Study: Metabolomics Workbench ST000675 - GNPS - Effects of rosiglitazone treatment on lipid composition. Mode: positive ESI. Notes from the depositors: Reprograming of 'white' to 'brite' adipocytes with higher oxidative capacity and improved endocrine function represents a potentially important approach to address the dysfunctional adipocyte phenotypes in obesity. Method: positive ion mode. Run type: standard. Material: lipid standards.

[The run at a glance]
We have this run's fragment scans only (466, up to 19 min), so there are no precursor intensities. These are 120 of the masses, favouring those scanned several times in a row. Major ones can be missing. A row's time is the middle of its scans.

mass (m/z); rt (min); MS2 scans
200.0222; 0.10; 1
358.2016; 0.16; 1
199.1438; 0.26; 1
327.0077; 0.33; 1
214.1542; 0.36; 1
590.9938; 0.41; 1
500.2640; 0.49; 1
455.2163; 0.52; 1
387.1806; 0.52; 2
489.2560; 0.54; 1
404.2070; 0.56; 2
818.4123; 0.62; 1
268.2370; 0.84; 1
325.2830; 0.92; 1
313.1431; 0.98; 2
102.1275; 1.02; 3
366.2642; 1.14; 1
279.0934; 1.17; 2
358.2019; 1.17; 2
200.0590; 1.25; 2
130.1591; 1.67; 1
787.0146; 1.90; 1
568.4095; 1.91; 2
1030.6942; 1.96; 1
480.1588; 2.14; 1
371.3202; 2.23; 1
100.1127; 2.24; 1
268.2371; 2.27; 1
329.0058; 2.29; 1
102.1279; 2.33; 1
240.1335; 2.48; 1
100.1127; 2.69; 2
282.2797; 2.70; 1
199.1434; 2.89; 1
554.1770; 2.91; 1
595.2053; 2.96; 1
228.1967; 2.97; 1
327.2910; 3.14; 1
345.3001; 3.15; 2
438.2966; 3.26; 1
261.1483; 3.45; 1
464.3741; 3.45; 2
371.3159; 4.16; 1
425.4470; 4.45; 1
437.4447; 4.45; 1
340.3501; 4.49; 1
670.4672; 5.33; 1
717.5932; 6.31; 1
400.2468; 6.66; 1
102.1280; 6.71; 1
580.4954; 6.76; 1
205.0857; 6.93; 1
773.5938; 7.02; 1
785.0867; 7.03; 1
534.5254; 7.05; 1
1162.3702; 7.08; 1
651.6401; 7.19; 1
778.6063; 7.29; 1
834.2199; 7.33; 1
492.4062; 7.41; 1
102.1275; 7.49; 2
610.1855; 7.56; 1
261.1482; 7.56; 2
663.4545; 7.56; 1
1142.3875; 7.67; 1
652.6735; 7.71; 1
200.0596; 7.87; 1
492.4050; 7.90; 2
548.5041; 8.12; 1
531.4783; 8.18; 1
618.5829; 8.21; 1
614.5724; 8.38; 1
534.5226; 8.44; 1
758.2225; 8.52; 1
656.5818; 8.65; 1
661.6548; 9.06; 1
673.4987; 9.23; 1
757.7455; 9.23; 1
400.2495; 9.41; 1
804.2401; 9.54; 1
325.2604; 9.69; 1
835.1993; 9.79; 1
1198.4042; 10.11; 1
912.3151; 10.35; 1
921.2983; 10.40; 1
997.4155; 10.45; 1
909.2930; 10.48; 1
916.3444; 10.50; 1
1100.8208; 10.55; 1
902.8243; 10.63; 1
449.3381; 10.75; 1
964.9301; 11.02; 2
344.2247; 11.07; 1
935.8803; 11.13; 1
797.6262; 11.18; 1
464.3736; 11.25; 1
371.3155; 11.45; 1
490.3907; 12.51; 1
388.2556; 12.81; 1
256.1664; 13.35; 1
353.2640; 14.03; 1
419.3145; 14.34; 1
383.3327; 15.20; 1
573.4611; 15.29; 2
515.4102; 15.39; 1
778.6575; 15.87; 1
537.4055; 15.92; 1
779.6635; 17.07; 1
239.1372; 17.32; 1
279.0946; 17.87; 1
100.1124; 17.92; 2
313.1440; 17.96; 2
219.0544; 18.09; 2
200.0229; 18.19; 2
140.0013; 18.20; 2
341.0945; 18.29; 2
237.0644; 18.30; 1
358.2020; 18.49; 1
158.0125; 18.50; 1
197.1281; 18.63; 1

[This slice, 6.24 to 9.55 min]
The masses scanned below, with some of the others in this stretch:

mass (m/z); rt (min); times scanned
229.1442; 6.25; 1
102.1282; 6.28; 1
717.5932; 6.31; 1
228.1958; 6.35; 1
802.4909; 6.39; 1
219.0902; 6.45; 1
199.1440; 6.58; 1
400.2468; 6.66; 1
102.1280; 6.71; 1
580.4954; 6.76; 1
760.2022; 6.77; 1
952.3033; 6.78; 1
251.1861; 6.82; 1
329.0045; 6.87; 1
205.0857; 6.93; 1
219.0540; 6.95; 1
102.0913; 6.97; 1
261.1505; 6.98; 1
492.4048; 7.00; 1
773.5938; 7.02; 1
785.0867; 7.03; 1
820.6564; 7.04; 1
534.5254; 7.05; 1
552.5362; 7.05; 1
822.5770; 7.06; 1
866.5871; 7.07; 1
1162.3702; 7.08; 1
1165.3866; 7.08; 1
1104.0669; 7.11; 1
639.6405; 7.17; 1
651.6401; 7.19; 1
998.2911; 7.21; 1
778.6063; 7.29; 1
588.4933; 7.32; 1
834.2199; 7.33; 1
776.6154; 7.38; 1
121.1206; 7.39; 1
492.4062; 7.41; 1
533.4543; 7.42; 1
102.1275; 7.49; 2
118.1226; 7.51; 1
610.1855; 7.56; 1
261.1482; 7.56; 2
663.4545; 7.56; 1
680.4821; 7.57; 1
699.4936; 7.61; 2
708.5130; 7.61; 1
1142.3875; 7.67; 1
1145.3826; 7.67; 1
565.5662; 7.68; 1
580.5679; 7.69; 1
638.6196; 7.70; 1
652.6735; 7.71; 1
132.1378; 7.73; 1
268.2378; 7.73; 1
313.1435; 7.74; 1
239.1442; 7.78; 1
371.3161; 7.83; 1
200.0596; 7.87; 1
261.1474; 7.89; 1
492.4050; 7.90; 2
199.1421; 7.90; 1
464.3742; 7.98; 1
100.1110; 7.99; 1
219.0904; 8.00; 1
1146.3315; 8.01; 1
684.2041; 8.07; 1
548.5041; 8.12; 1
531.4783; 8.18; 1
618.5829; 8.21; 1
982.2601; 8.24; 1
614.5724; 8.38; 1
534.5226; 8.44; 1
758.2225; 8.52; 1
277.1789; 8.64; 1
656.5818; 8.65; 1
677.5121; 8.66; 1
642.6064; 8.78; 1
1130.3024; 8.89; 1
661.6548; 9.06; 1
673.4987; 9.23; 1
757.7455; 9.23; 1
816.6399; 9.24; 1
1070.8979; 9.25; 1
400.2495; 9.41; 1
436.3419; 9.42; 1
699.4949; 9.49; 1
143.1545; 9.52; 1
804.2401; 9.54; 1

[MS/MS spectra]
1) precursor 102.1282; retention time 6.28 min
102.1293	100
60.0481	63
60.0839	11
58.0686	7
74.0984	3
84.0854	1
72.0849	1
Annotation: Tentative composition C6H16N+.

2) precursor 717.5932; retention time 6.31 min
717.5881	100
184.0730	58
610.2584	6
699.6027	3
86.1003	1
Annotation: Likely formula C40H81N2O6P ([M+H]+, ion C40H82N2O6P+). Estimated probability 0.81. Likely class: Sphingolipids.

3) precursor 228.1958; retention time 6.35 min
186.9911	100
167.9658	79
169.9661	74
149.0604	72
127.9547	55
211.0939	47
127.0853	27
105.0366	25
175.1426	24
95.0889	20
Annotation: Unassigned.

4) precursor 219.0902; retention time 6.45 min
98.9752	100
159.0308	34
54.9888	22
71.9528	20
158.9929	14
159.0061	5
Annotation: Reads as metal adduct ion. Estimated probability 0.71.

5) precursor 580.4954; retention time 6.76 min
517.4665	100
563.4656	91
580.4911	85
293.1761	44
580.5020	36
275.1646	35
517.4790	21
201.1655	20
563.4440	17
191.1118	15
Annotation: Likely formula C35H62O5 ([M+NH4]+, ion C35H66NO5+). Estimated probability 0.85.

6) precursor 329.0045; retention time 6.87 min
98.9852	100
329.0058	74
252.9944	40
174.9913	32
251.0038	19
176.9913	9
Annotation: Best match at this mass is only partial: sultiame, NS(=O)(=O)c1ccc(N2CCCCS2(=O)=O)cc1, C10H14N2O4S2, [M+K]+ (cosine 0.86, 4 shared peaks).

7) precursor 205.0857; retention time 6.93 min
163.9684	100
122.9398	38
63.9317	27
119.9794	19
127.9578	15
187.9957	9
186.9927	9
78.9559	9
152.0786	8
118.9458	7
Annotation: Reads as inorganic or metal-containing ion. Estimated probability 0.80.

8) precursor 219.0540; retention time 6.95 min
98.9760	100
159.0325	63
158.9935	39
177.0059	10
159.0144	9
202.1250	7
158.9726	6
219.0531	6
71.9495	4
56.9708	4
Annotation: Reads as metal adduct ion. Estimated probability 0.60.

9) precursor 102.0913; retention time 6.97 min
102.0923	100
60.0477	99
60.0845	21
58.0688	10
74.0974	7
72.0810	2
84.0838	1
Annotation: Tentative composition C5H12NO+.

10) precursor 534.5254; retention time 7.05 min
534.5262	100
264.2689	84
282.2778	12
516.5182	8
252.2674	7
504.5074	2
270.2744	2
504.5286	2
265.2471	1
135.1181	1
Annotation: The ion is C35H68NO2+. Estimated probability 1.00. Likely class: Sphingolipids.

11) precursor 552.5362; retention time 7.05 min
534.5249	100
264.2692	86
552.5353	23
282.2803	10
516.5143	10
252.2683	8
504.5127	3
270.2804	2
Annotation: Fragments: 534.5249 C35H68NO2+, 516.5143 C35H66NO+, 282.2803 C18H36NO+, 264.2692 C18H34N+. ceramide; Cer 18:1;O2/17:0; C35H69NO3; [M+H]+.

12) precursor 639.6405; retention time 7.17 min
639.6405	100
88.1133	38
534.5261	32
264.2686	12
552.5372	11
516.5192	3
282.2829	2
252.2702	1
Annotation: Tentative formulas, best first: C40H83N2O3+ 0.24. Fragments with one fitting formula: 88.1133 C5H14N+.

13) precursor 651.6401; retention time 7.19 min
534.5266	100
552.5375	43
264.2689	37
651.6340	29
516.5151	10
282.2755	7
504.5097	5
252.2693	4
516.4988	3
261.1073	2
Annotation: [M+NH4]+ of Cer 41:2;O2, C41H79NO3. Estimated probability 0.91.

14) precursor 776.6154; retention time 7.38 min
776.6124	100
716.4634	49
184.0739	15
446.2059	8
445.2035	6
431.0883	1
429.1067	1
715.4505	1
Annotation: The ion is C43H87NO8P+. A better scan would help confirm this.

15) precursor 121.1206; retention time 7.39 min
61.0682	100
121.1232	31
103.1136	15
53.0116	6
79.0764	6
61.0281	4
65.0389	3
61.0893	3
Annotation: Tentative composition C6H17O2+. Some main peaks are unassigned, so the spectrum may be mixed.

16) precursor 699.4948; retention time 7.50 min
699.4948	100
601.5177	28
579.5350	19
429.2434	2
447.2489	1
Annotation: Fragments: 601.5177 C37H70NaO4+, 579.5350 C35H72NaO4+. Likely formula C37H73O8P ([M+Na]+, ion C37H73NaO8P+). Estimated probability 0.99. Likely class: Glycerophospholipids.

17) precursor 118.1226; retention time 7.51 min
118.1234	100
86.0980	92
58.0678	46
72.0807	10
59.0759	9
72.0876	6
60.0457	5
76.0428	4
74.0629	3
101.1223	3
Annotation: Tentative composition C6H16NO+. This spectrum alone may not be enough to confirm it. Estimated probability 0.55.

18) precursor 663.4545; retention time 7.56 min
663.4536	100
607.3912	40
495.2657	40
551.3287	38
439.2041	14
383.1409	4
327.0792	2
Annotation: Neutral formula C42H63O4P ([M+H]+); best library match Tris(2,4-di-tert-butylphenyl)phosphate, SMILES C(C)(C)(C)c1ccc(OP(=O)(Oc2ccc(C(C)(C)C)cc2C(C)(C)C)Oc2ccc(C(C)(C)C)cc2C(C)(C)C)c(C(C)(C)C)c1. Class: Organic acids and derivatives > Organic phosphoric acids and derivatives.

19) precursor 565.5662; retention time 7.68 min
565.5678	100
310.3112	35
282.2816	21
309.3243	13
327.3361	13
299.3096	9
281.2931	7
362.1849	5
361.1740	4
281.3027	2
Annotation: Fragments: 310.3112 C20H40NO+, 282.2816 C18H36NO+. Likely N-[2-(hexadecanoylamino)ethyl]octadecanamide, CCCCCCCCCCCCCCCCCC(=O)NCCNC(=O)CCCCCCCCCCCCCCC or a close isomer (C36H72N2O2, [M+H]+). Estimated probability 0.72.

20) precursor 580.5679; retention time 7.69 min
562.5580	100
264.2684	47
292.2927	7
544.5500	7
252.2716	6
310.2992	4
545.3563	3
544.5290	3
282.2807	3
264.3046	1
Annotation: Fragments are those of a ceramide. Mass fits Cer 18:1;O2/19:0, C37H73NO3, as [M+H]+.

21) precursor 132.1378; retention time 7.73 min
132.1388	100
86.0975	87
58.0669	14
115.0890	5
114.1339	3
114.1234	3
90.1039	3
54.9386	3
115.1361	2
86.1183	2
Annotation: Likely formula C7H17NO ([M+H]+, ion C7H18NO+). Estimated probability 0.90.

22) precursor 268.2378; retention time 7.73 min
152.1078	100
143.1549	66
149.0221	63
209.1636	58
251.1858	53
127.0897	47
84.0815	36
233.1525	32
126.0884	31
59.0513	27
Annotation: Mass differences fit C3H9N to 209.1636. Fragments with one fitting formula: 143.1549 C8H19N2+, 84.0815 C5H10N+. Often a marker: 84.0815 (lysine or pipecolate immonium); isomers are possible.

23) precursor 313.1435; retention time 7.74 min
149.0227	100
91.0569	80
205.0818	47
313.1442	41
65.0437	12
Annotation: The ion is C19H21O4+. A better scan would help confirm this.

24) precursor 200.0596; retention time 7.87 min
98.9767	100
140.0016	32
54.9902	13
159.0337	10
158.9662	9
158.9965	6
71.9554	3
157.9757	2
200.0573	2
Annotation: Probably not a sample metabolite as such: calcium adduct ion, CaC7H14NO3+. Estimated probability 0.58.

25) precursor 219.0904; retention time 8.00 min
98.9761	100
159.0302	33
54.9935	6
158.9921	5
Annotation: Reads as metal adduct ion. Estimated probability 0.71.

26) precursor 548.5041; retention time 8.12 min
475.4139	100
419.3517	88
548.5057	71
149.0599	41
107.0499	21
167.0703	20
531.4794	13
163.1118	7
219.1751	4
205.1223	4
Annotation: Fragments: 475.4139 C31H55O3+, 419.3517 C27H47O3+. The ion is C35H66NO3+. Estimated probability 1.00.

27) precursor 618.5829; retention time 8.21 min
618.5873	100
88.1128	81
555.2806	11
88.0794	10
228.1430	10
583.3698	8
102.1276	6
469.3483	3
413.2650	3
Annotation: Tentative formulas, best first: C40H76NO3+ 0.29. Fragments with one fitting formula: 102.1276 C6H16N+, 88.1128 C5H14N+.

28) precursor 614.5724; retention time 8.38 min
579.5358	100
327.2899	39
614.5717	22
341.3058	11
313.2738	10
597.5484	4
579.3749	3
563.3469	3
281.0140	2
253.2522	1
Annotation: Lipid: DG 17:0_17:0 (C37H72O5, [M+NH4]+).

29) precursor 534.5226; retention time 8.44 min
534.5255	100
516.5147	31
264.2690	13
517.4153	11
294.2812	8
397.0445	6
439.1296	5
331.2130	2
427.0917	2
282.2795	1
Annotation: Assigned product ions: 516.5147 C35H66NO+, 264.2690 C18H34N+. Cer 18:1;O2/17:0, C35H69NO3, [M+H-H2O]+; ceramide by its class-specific fragments.

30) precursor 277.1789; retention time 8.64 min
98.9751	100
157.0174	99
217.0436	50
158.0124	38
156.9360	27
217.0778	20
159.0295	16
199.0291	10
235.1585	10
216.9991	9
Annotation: Probably not a sample metabolite as such: calcium adduct ion, CaC11H29N2O3+. Estimated probability 0.70.

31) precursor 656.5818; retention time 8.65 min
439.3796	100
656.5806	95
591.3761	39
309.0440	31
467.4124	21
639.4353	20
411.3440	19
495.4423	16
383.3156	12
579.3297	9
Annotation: Fragments: 495.4423 C31H59O4+, 467.4124 C29H55O4+, 439.3796 C27H51O4+, 411.3440 C25H47O4+, 383.3156 C23H43O4+. The ion is C39H78NO6+. Estimated probability 1.00.

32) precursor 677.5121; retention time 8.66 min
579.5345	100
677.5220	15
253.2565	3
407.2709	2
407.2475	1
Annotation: Tentative composition C39H74KO6+.

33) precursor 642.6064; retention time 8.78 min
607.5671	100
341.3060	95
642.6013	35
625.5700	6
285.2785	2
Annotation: Tentative composition C39H80NO5+.

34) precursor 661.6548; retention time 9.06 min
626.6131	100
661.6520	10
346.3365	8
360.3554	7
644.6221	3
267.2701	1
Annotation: Tentative formulas, best first: C43H85N2O2+ 0.12.

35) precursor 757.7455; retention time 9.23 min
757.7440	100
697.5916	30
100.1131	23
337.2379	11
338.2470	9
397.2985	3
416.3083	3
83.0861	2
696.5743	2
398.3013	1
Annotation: Fragments with one fitting formula: 100.1131 C6H14N+, 83.0861 C6H11+.

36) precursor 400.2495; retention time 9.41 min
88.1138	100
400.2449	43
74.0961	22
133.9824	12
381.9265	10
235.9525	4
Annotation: Tentative formulas, best first: C21H38NO4S+ 0.19. Fragments with one fitting formula: 88.1138 C5H14N+, 74.0961 C4H12N+.

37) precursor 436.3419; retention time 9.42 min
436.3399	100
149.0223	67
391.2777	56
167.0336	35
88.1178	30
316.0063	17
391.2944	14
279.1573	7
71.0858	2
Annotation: Tentative composition C26H46NO4+. This spectrum alone may not be enough to confirm it.

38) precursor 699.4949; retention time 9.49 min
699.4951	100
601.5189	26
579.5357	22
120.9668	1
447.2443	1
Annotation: Likely formula C37H73O8P ([M+Na]+, ion C37H73NaO8P+). Estimated probability 0.99. Likely class: Glycerophospholipids.

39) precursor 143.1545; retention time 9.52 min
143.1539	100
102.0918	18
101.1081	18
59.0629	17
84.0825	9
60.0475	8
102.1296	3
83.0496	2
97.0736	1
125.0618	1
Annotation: Likely formula C8H18N2 ([M+H]+, ion C8H19N2+).

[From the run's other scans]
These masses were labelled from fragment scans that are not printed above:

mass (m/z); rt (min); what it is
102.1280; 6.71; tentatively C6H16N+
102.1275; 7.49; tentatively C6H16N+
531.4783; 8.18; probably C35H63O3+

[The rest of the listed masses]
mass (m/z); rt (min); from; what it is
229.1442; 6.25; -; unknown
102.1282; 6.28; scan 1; tentatively C6H16N+
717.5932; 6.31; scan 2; probably C40H81N2O6P [M+H]+
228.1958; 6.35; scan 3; unknown
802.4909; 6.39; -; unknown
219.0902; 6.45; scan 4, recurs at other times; probably a metal adduct ion (perhaps background, or a peak's tail)
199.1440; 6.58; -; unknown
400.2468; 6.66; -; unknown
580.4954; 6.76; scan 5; probably C35H62O5 [M+NH4]+
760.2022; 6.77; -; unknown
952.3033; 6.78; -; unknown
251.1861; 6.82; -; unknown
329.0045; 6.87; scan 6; unknown
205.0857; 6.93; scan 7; probably an inorganic or metal-containing ion
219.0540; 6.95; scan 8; probably a metal adduct ion
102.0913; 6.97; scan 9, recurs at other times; tentatively C5H12NO+ (perhaps background, or a peak's tail)
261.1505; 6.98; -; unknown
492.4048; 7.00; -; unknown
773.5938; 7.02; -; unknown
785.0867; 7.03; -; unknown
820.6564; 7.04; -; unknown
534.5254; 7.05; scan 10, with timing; probably [M+H-H2O]+ of the molecule that gives 552.5362 (Cer 18:1;O2/17:0)
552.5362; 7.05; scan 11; Cer 18:1;O2/17:0, C35H69NO3 [M+H]+
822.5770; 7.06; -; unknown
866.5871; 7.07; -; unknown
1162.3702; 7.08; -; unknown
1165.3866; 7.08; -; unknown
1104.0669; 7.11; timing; probably [2M+H]+ of the molecule that gives 552.5362 (Cer 18:1;O2/17:0)
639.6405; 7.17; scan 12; unknown
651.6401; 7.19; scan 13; Cer 41:2;O2, C41H79NO3 [M+NH4]+
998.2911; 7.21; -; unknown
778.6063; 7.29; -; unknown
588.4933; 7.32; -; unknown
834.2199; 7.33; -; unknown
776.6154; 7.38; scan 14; probably C43H87NO8P+
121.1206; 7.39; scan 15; tentatively C6H17O2+ (the spectrum may be mixed)
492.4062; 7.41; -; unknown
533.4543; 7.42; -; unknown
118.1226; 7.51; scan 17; tentatively C6H16NO+
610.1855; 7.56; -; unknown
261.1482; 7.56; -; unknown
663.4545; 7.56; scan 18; putatively Tris(2,4-di-tert-butylphenyl)phosphate, C42H63O4P [M+H]+, usually a lab contaminant
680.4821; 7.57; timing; probably [M+NH4]+ of the molecule that gives 663.4545 (putatively Tris(2,4-di-tert-butylphenyl)phosphate), usually a lab contaminant
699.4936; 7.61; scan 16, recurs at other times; probably C37H73O8P [M+Na]+ (perhaps background, or a peak's tail)
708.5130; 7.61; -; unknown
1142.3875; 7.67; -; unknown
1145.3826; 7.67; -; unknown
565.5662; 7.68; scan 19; likely N-[2-(hexadecanoylamino)ethyl]octadecanamide or an isomer, C36H72N2O2 [M+H]+, usually a lab contaminant
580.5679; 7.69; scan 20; Cer 18:1;O2/19:0, C37H73NO3 [M+H]+
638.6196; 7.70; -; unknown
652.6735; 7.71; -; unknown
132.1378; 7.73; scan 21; probably C7H17NO [M+H]+
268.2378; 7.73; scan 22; unknown
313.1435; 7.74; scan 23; probably C19H21O4+
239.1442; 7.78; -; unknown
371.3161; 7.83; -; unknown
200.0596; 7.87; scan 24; probably a calcium adduct ion
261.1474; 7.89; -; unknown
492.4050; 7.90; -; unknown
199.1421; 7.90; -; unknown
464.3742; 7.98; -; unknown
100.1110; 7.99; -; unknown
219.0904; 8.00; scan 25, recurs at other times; probably a metal adduct ion (perhaps background, or a peak's tail)
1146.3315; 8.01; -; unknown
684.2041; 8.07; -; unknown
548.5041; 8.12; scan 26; C35H66NO3+
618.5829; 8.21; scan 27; unknown
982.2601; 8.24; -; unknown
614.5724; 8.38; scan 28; DG 17:0_17:0, C37H72O5 [M+NH4]+
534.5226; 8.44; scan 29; Cer 18:1;O2/17:0, C35H69NO3 [M+H-H2O]+
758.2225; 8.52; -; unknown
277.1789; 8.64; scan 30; probably a calcium adduct ion
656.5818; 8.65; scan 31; C39H78NO6+
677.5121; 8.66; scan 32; tentatively C39H74KO6+
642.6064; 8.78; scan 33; tentatively C39H80NO5+
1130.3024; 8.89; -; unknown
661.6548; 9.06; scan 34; unknown
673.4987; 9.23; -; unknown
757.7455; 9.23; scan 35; unknown
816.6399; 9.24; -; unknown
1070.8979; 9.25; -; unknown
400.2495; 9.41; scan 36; unknown
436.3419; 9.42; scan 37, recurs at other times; tentatively C26H46NO4+ (perhaps background, or a peak's tail)
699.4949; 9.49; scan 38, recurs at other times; probably C37H73O8P [M+Na]+ (perhaps background, or a peak's tail)
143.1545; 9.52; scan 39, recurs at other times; probably C8H18N2 [M+H]+ (perhaps background, or a peak's tail)
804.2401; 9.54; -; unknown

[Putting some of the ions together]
- At 7.05 min, 3 masses probably come from one molecule, Cer 18:1;O2/17:0 (C35H69NO3): 552.5362 [M+H]+, 534.5254 [M+H-H2O]+ and 1104.0669 [2M+H]+.
- At 7.56 min, 2 masses probably come from one molecule, putatively Tris(2,4-di-tert-butylphenyl)phosphate (C42H63O4P), usually a lab contaminant: 663.4545 [M+H]+ and 680.4821 [M+NH4]+.